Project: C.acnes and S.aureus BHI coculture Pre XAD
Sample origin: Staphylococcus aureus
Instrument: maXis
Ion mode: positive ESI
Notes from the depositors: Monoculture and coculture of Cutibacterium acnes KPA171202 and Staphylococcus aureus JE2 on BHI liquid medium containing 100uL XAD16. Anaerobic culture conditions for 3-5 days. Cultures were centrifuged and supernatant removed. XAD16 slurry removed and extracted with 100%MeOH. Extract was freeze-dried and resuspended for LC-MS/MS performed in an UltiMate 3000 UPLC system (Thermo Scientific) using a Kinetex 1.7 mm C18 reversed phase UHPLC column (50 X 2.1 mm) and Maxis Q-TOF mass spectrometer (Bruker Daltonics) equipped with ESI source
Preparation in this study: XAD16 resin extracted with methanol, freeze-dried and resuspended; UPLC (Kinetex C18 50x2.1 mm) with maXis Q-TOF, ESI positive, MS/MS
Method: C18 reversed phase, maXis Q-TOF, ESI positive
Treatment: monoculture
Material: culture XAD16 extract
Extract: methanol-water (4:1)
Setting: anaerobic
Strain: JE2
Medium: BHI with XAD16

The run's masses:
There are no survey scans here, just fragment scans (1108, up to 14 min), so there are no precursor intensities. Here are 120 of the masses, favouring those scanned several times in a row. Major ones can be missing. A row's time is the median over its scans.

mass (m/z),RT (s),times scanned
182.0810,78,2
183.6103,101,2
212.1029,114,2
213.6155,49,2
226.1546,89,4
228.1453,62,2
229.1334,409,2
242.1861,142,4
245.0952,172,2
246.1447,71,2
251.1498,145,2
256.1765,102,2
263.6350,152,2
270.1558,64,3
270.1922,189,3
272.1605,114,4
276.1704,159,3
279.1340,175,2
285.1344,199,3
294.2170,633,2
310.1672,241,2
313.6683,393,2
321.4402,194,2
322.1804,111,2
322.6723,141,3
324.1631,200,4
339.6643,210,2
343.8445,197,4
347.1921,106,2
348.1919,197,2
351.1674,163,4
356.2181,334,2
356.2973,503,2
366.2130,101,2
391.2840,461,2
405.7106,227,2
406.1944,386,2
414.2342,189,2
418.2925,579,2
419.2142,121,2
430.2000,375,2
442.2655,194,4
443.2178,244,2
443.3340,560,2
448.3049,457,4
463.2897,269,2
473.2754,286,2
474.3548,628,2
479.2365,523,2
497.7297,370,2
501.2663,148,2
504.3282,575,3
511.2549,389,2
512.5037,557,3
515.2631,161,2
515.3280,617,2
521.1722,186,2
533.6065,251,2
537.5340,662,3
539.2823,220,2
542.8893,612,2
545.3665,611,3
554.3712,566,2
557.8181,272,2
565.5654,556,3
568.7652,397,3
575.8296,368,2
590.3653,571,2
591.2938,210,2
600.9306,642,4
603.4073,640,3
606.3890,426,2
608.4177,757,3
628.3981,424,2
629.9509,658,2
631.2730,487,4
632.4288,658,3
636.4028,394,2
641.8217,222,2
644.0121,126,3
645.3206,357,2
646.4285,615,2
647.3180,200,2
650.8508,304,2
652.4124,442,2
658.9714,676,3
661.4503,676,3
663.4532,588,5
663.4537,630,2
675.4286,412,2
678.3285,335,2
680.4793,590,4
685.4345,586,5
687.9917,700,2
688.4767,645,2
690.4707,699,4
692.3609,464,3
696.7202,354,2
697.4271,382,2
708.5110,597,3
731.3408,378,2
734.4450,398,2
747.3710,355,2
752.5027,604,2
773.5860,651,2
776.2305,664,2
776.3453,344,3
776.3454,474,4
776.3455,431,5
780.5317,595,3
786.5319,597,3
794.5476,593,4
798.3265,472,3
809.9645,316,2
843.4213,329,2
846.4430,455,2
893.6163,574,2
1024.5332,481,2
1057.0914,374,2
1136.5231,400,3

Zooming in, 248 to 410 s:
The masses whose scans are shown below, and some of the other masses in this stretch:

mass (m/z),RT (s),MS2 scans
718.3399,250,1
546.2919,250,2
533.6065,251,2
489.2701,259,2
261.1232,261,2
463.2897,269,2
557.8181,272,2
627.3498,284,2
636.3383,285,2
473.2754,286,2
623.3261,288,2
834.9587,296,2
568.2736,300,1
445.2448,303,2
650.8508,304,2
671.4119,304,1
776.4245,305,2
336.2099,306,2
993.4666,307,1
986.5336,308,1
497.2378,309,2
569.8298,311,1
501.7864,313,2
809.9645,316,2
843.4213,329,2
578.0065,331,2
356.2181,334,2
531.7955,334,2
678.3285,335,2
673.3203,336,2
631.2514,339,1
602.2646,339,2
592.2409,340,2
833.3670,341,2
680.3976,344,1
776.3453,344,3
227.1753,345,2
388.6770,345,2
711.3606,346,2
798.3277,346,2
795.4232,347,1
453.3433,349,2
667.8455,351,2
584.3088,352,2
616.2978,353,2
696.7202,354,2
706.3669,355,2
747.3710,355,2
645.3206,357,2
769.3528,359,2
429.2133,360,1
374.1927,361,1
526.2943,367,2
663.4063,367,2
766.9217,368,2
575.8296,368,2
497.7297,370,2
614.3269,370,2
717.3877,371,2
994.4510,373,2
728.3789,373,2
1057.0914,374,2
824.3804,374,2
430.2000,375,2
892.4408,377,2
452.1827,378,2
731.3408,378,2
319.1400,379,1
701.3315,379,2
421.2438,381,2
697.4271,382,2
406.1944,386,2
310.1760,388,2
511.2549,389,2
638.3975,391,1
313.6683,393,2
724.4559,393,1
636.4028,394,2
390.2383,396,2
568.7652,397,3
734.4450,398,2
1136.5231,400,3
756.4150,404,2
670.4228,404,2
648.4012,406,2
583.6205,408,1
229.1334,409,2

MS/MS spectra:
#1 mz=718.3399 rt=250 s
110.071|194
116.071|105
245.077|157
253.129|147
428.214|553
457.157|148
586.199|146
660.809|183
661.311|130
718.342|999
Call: Low-mass fragments fit 116.071 C5H10NO2+, 110.071 C5H8N3+.

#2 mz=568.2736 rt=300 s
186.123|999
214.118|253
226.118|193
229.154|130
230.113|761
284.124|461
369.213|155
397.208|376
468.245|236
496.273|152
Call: Unknown.

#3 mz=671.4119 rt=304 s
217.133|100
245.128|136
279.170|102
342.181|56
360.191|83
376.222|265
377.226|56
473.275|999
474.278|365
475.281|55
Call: Tentatively CC(C)CC(NC(=O)C(Cc1ccccc1)NC(=O)C1CCCN1C(=O)C1CCCN1C(=O)C(NC(=O)C(N)C(C)C)C(C)C)C(=O)O or a related isomer (C35H54N6O7, [M+H]+). Class: Polypeptides.
Assigned peaks: 217.133: C13H17N2O+ | 245.128: C14H17N2O2+ | 342.181: C19H24N3O3+ | 473.275: C25H37N4O5+

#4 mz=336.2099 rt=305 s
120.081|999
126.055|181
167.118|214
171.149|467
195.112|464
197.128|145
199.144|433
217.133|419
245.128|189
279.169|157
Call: Low-mass fragments fit 126.055 C6H8NO2+, 120.081 C8H10N+.

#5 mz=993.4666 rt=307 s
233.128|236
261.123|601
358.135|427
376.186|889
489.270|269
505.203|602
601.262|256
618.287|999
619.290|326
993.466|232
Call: C47H65N10O14+; most likely C47H64N10O14 as [M+H]+. No structure assigned.
Assigned peaks: 261.123: C12H15N5O2+• | 376.186: C15H22N9O3+ | 993.466: C47H65N10O14+ (precursor)

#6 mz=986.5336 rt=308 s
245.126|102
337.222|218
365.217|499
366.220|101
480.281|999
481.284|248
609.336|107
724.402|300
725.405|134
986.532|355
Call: Tentatively CCC(C)C(NC(=O)C1CCCN1C(=O)CNC(=O)C1CCCN1C(=O)C(Cc1ccccc1)NC(=O)C1CCCN1C(=O)C(Cc1ccc(O)cc1)NC(=O)C(N)C(C)C)C(=O)N1CCCC1C(=O)O or a related isomer (C51H71N9O11, [M+H]+). Class: Carboxylic acids and derivatives.
Assigned peaks: 245.126: C10H13N8+ | 337.222: C16H33O7+ | 365.217: C17H33O8+ | 986.532: C51H72N9O11+ (precursor)

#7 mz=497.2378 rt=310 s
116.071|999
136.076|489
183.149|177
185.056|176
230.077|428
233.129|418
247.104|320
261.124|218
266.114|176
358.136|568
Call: Low-mass fragments fit 116.071 C5H10NO2+.

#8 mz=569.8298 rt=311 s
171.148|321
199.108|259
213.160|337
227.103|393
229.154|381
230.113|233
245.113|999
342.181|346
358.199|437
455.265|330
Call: Unknown.

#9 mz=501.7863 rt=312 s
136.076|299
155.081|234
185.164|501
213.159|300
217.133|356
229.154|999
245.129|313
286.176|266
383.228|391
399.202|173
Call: Low-mass fragments fit 155.081 C7H11N2O2+.

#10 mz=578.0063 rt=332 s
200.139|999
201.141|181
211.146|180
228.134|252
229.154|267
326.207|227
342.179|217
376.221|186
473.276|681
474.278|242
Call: No confident match or formula.

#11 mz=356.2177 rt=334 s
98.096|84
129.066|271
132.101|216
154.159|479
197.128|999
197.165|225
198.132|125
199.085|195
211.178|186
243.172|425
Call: Ion formula probably C17H30N3O5+.
Assigned peaks: 98.096: C6H12N+ | 129.066: C5H9N2O2+ | 154.159: C10H20N+ | 197.128: C10H17N2O2+ | 197.165: C11H21N2O+ | 243.172: C12H23N2O3+

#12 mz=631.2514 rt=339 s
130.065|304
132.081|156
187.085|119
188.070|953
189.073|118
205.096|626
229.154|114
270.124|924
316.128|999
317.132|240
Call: Ion formula probably C32H35N6O8+.
Assigned peaks: 130.065: C9H8N+ | 132.081: C9H10N+ | 188.070: C11H10NO2+ | 205.096: C9H11N5O+• | 270.124: C15H16N3O2+

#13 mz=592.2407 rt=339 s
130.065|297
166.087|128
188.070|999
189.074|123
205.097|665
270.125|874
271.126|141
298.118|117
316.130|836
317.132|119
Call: Ion formula probably C30H34N5O8+.
Assigned peaks: 130.065: C9H8N+ | 166.087: C9H12NO2+ | 188.070: C11H10NO2+ | 205.097: C11H13N2O2+ | 270.125: C15H16N3O2+ | 298.118: C16H16N3O3+ | 316.130: C16H18N3O4+
Possible structures (probability): O=C(O)CCC(NC(=O)C(Cc1c[nH]c2ccccc12)NC(=O)C1CCC(=O)N1)C(=O)NC(Cc1ccccc1)C(=O)O as [M+H]+ (in silico): 0.06 | NC(CCC(=O)O)C(=O)NC(Cc1c[nH]c2ccccc12)C(=O)NC(CCC(=O)O)C(=O)NC(Cc1ccccc1)C(=O)O as [M+H-H2O]+ (in silico): 0.04 | not listed: 0.90

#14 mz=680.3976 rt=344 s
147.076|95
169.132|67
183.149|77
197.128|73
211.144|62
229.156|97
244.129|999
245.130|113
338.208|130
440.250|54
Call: C32H54N7O9+; most likely C32H53N7O9 as [M+H]+. No structure assigned.
Assigned peaks: 147.076: C5H11N2O3+ | 244.129: C10H18N3O4+ | 338.208: C17H28N3O4+ | 440.250: C20H34N5O6+

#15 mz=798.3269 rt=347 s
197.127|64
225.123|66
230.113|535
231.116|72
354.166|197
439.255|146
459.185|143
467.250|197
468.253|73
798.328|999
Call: C35H49N7NaO13+; most likely C35H49N7O13 as [M+Na]+. No structure assigned. Class: Polypeptides. This ion alone may not settle the call.
Assigned peaks: 225.123: C11H17N2O3+ | 798.328: C35H49N7NaO13+ (precursor)

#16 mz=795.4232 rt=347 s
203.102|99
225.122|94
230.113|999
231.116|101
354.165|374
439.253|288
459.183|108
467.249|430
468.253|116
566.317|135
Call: C36H59N8O12+; most likely C36H58N8O12 as [M+H]+. No structure assigned.
Assigned peaks: 230.113: C7H14N6O3+• | 459.183: C17H27N6O9+
Possible structures for C36H58N8O12 [M+H]+ (probability): CCC(C)C(NC(=O)C(CCC(=O)O)NC(=O)C(CC(C)C)NC(=O)C1CCC(=O)N1)C(=O)NC(C(=O)N1CCCC1C(=O)NC(CC(N)=O)C(=O)O)C(C)C (in silico): 0.08 | CCC(C)C(NC(=O)C1CCC(=O)N1)C(=O)NC(CCC(=O)O)C(=O)NC(C(=O)NC(C(=O)N1CCCC1C(=O)NC(CC(N)=O)C(=O)O)C(C)C)C(C)CC (in silico): 0.03 | not listed: 0.89

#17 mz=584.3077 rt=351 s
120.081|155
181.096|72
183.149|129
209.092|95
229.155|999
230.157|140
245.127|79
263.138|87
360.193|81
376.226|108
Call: C30H42N5O7+; most likely C30H41N5O7 as [M+H]+. No structure assigned. Class: Polypeptides.
Assigned peaks: 120.081: C8H10N+ | 209.092: C10H13N2O3+ | 229.155: C11H21N2O3+ | 360.193: C19H26N3O4+

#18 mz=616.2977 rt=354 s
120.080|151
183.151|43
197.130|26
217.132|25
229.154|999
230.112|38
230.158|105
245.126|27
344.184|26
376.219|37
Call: C30H42N5O9+; most likely C30H41N5O9 as [M+H]+. No structure assigned.
Assigned peaks: 229.154: C11H21N2O3+
Possible structures for C30H41N5O9 [M+H]+ (probability): CCC(C)C(NC(=O)C1CCCN1C(=O)C(Cc1ccccc1)NC(=O)C(CCC(=O)O)NC(=O)C1CCC(=O)N1)C(=O)O (in silico): 0.07 | CC(C)CC(NC(=O)C1CCCN1C(=O)C(Cc1ccccc1)NC(=O)C(CCC(=O)O)NC(=O)C1CCC(=O)N1)C(=O)O (in silico): 0.04 | not listed: 0.89

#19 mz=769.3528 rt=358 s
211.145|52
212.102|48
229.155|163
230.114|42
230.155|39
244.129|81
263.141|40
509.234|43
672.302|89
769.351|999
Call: C39H50N6NaO9+; most likely C39H50N6O9 as [M+Na]+. No structure assigned. This ion alone may not settle the call.
Assigned peaks: 211.145: C11H19N2O2+ | 229.155: C11H21N2O3+ | 230.114: C9H16N3O4+ | 263.141: C17H20NaO+ | 769.351: C39H50N6NaO9+ (precursor)

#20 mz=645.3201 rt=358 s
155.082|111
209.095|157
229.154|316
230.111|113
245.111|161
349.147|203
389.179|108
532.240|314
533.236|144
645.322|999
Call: Ion formula probably C29H46N6NaO9+. A better scan would help confirm this.
Assigned peaks: 155.082: C7H11N2O2+ | 209.095: C13H11N3+• | 245.111: C8H18N2NaO5+ | 645.322: C29H46N6NaO9+ (precursor)

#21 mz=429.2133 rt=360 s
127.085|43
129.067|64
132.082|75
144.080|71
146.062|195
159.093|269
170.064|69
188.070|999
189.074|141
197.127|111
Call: C22H29N4O5+; most likely C22H28N4O5 as [M+H]+. No structure assigned.
Assigned peaks: 129.067: C5H9N2O2+ | 144.080: C10H10N+ | 159.093: C10H11N2+ | 188.070: C9H8N4O+•

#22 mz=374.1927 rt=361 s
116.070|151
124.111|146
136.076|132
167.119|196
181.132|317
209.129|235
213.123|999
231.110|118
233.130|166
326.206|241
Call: Low-mass fragments fit 136.076 C8H10NO+, 116.070 C5H10NO2+.

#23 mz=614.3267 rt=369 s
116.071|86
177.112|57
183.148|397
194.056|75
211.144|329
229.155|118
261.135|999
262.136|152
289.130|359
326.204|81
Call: Ion formula probably C30H44N7O7+.
Assigned peaks: 116.071: C5H10NO2+ | 194.056: C8H8N3O3+ | 229.155: C11H21N2O3+ | 326.204: C11H28N5O6+

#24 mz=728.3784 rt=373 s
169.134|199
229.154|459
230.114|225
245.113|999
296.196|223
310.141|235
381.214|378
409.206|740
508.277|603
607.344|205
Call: Low-mass fragments fit 169.134 C9H17N2O+.

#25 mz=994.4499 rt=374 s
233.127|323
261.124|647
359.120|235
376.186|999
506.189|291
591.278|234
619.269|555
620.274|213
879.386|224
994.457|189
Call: Ion formula probably C47H64N9O15+.
Assigned peaks: 261.124: C14H17N2O3+ | 994.457: C47H64N9O15+ (precursor)

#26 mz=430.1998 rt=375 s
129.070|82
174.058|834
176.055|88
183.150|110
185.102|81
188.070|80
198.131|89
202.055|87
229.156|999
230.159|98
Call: Ion formula probably C19H32N3O6S+. Class: Carboxylic acids and derivatives. A better scan would help confirm this.
Assigned peaks: 129.070: C10H9+ | 174.058: C7H12NO2S+ | 176.055: C6H10NO5+ | 183.150: C10H19N2O+ | 198.131: C11H20NS+ | 202.055: C8H12NO3S+ | 229.156: C11H21N2O3+

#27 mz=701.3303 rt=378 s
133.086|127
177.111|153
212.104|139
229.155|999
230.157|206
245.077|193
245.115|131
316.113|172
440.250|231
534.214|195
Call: Low-mass fragments fit 133.086 C6H13O3+.

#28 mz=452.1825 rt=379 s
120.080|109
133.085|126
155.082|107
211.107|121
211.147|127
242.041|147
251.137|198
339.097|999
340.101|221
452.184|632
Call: Composition C19H31N3NaO6S+; not identified further. A better scan would help confirm this.

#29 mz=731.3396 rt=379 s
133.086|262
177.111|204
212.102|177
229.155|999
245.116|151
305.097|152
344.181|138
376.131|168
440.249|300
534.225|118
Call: Low-mass fragments fit 133.086 C6H13O3+.

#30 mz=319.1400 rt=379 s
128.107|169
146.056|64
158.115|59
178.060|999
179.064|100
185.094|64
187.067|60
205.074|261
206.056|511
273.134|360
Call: C15H19N4O4+; most likely C15H18N4O4 as [M+H]+. No structure assigned. Class: Carboxylic acids and derivatives.
Assigned peaks: 128.107: C7H14NO+ | 146.056: C4H8N3O3+ | 205.074: C11H11NO3+• | 206.056: C9H8N3O3+ | 273.134: C14H17N4O2+ loss of CH2O2

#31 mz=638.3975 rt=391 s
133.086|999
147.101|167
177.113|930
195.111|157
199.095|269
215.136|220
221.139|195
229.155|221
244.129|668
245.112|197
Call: Low-mass fragments fit 133.086 C6H13O3+.

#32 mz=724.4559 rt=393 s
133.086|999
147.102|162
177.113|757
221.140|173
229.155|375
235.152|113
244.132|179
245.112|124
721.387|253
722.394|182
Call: Low-mass fragments fit 147.102 C7H15O3+.

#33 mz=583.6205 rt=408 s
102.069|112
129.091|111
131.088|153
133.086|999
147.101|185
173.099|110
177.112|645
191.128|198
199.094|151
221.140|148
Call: Unknown.

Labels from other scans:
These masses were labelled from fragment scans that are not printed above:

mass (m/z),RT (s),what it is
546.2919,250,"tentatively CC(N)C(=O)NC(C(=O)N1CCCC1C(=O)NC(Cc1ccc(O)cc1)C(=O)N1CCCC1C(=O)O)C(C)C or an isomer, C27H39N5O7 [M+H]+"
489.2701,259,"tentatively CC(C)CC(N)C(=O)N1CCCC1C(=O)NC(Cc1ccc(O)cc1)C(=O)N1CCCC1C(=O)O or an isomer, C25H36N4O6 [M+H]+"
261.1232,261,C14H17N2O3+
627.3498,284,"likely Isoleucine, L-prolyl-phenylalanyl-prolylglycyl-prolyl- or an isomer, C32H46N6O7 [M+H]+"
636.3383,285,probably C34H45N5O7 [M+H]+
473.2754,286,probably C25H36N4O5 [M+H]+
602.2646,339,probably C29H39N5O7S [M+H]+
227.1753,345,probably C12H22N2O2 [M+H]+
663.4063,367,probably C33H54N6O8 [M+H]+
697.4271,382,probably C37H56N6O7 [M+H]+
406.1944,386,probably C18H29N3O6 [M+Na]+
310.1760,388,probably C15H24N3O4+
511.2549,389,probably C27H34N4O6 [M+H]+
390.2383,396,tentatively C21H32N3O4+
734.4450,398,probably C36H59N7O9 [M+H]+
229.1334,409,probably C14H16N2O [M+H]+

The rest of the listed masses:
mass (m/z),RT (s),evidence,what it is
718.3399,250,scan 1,unknown
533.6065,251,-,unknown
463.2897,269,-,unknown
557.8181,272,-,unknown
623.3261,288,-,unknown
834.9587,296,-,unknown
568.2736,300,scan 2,unknown
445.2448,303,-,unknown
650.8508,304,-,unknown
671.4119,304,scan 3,"tentatively CC(C)CC(NC(=O)C(Cc1ccccc1)NC(=O)C1CCCN1C(=O)C1CCCN1C(=O)C(NC(=O)C(N)C(C)C)C(C)C)C(=O)O or an isomer, C35H54N6O7 [M+H]+"
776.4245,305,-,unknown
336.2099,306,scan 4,unknown
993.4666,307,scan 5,probably C47H64N10O14 [M+H]+
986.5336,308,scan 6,"tentatively CCC(C)C(NC(=O)C1CCCN1C(=O)CNC(=O)C1CCCN1C(=O)C(Cc1ccccc1)NC(=O)C1CCCN1C(=O)C(Cc1ccc(O)cc1)NC(=O)C(N)C(C)C)C(=O)N1CCCC1C(=O)O or an isomer, C51H71N9O11 [M+H]+"
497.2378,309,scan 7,unknown
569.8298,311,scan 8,unknown
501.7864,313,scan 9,unknown
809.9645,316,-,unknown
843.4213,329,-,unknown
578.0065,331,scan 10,unknown
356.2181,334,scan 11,tentatively C17H30N3O5+
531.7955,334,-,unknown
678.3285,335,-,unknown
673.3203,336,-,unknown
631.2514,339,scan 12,tentatively C32H35N6O8+
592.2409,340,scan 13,tentatively C30H34N5O8+
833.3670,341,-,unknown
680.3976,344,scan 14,probably C32H53N7O9 [M+H]+
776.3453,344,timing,probably [M+H]+ of the molecule that gives 798.3277 (C35H49N7O13)
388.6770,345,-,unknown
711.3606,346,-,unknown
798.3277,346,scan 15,probably C35H49N7O13 [M+Na]+
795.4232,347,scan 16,probably C36H58N8O12 [M+H]+
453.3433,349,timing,probably [2M+H]+ of the molecule that gives 227.1753 (C12H22N2O2)
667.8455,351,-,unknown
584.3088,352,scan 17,probably C30H41N5O7 [M+H]+
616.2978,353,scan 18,probably C30H41N5O9 [M+H]+
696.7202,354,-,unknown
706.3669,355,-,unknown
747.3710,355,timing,probably [M+H]+ of the molecule that gives 769.3528 (C39H50N6O9)
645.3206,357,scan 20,tentatively C29H46N6NaO9+
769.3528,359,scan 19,probably C39H50N6O9 [M+Na]+
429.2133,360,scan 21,probably C22H28N4O5 [M+H]+
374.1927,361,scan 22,unknown
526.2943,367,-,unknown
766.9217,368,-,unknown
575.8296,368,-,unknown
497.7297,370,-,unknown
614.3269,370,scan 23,tentatively C30H44N7O7+
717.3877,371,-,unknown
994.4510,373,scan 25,tentatively C47H64N9O15+
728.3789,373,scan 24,unknown
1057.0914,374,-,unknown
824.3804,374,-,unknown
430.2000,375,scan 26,tentatively C19H32N3O6S+
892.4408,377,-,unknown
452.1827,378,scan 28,probably C19H31N3NaO6S+
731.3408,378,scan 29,unknown
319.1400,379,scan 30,probably C15H18N4O4 [M+H]+
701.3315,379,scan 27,unknown
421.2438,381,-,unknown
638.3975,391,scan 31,unknown
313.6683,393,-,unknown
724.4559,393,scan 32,unknown
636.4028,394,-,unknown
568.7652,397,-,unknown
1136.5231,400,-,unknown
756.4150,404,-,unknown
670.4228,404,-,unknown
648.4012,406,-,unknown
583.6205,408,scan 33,unknown

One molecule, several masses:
- At 345 s, 2 masses probably come from one molecule, C12H22N2O2: 227.1753 [M+H]+ and 453.3433 [2M+H]+.
- At 346 s, 2 masses probably come from one molecule, C35H49N7O13: 798.3277 [M+Na]+ and 776.3453 [M+H]+.
- At 359 s, 2 masses probably come from one molecule, C39H50N6O9: 769.3528 [M+Na]+ and 747.3710 [M+H]+.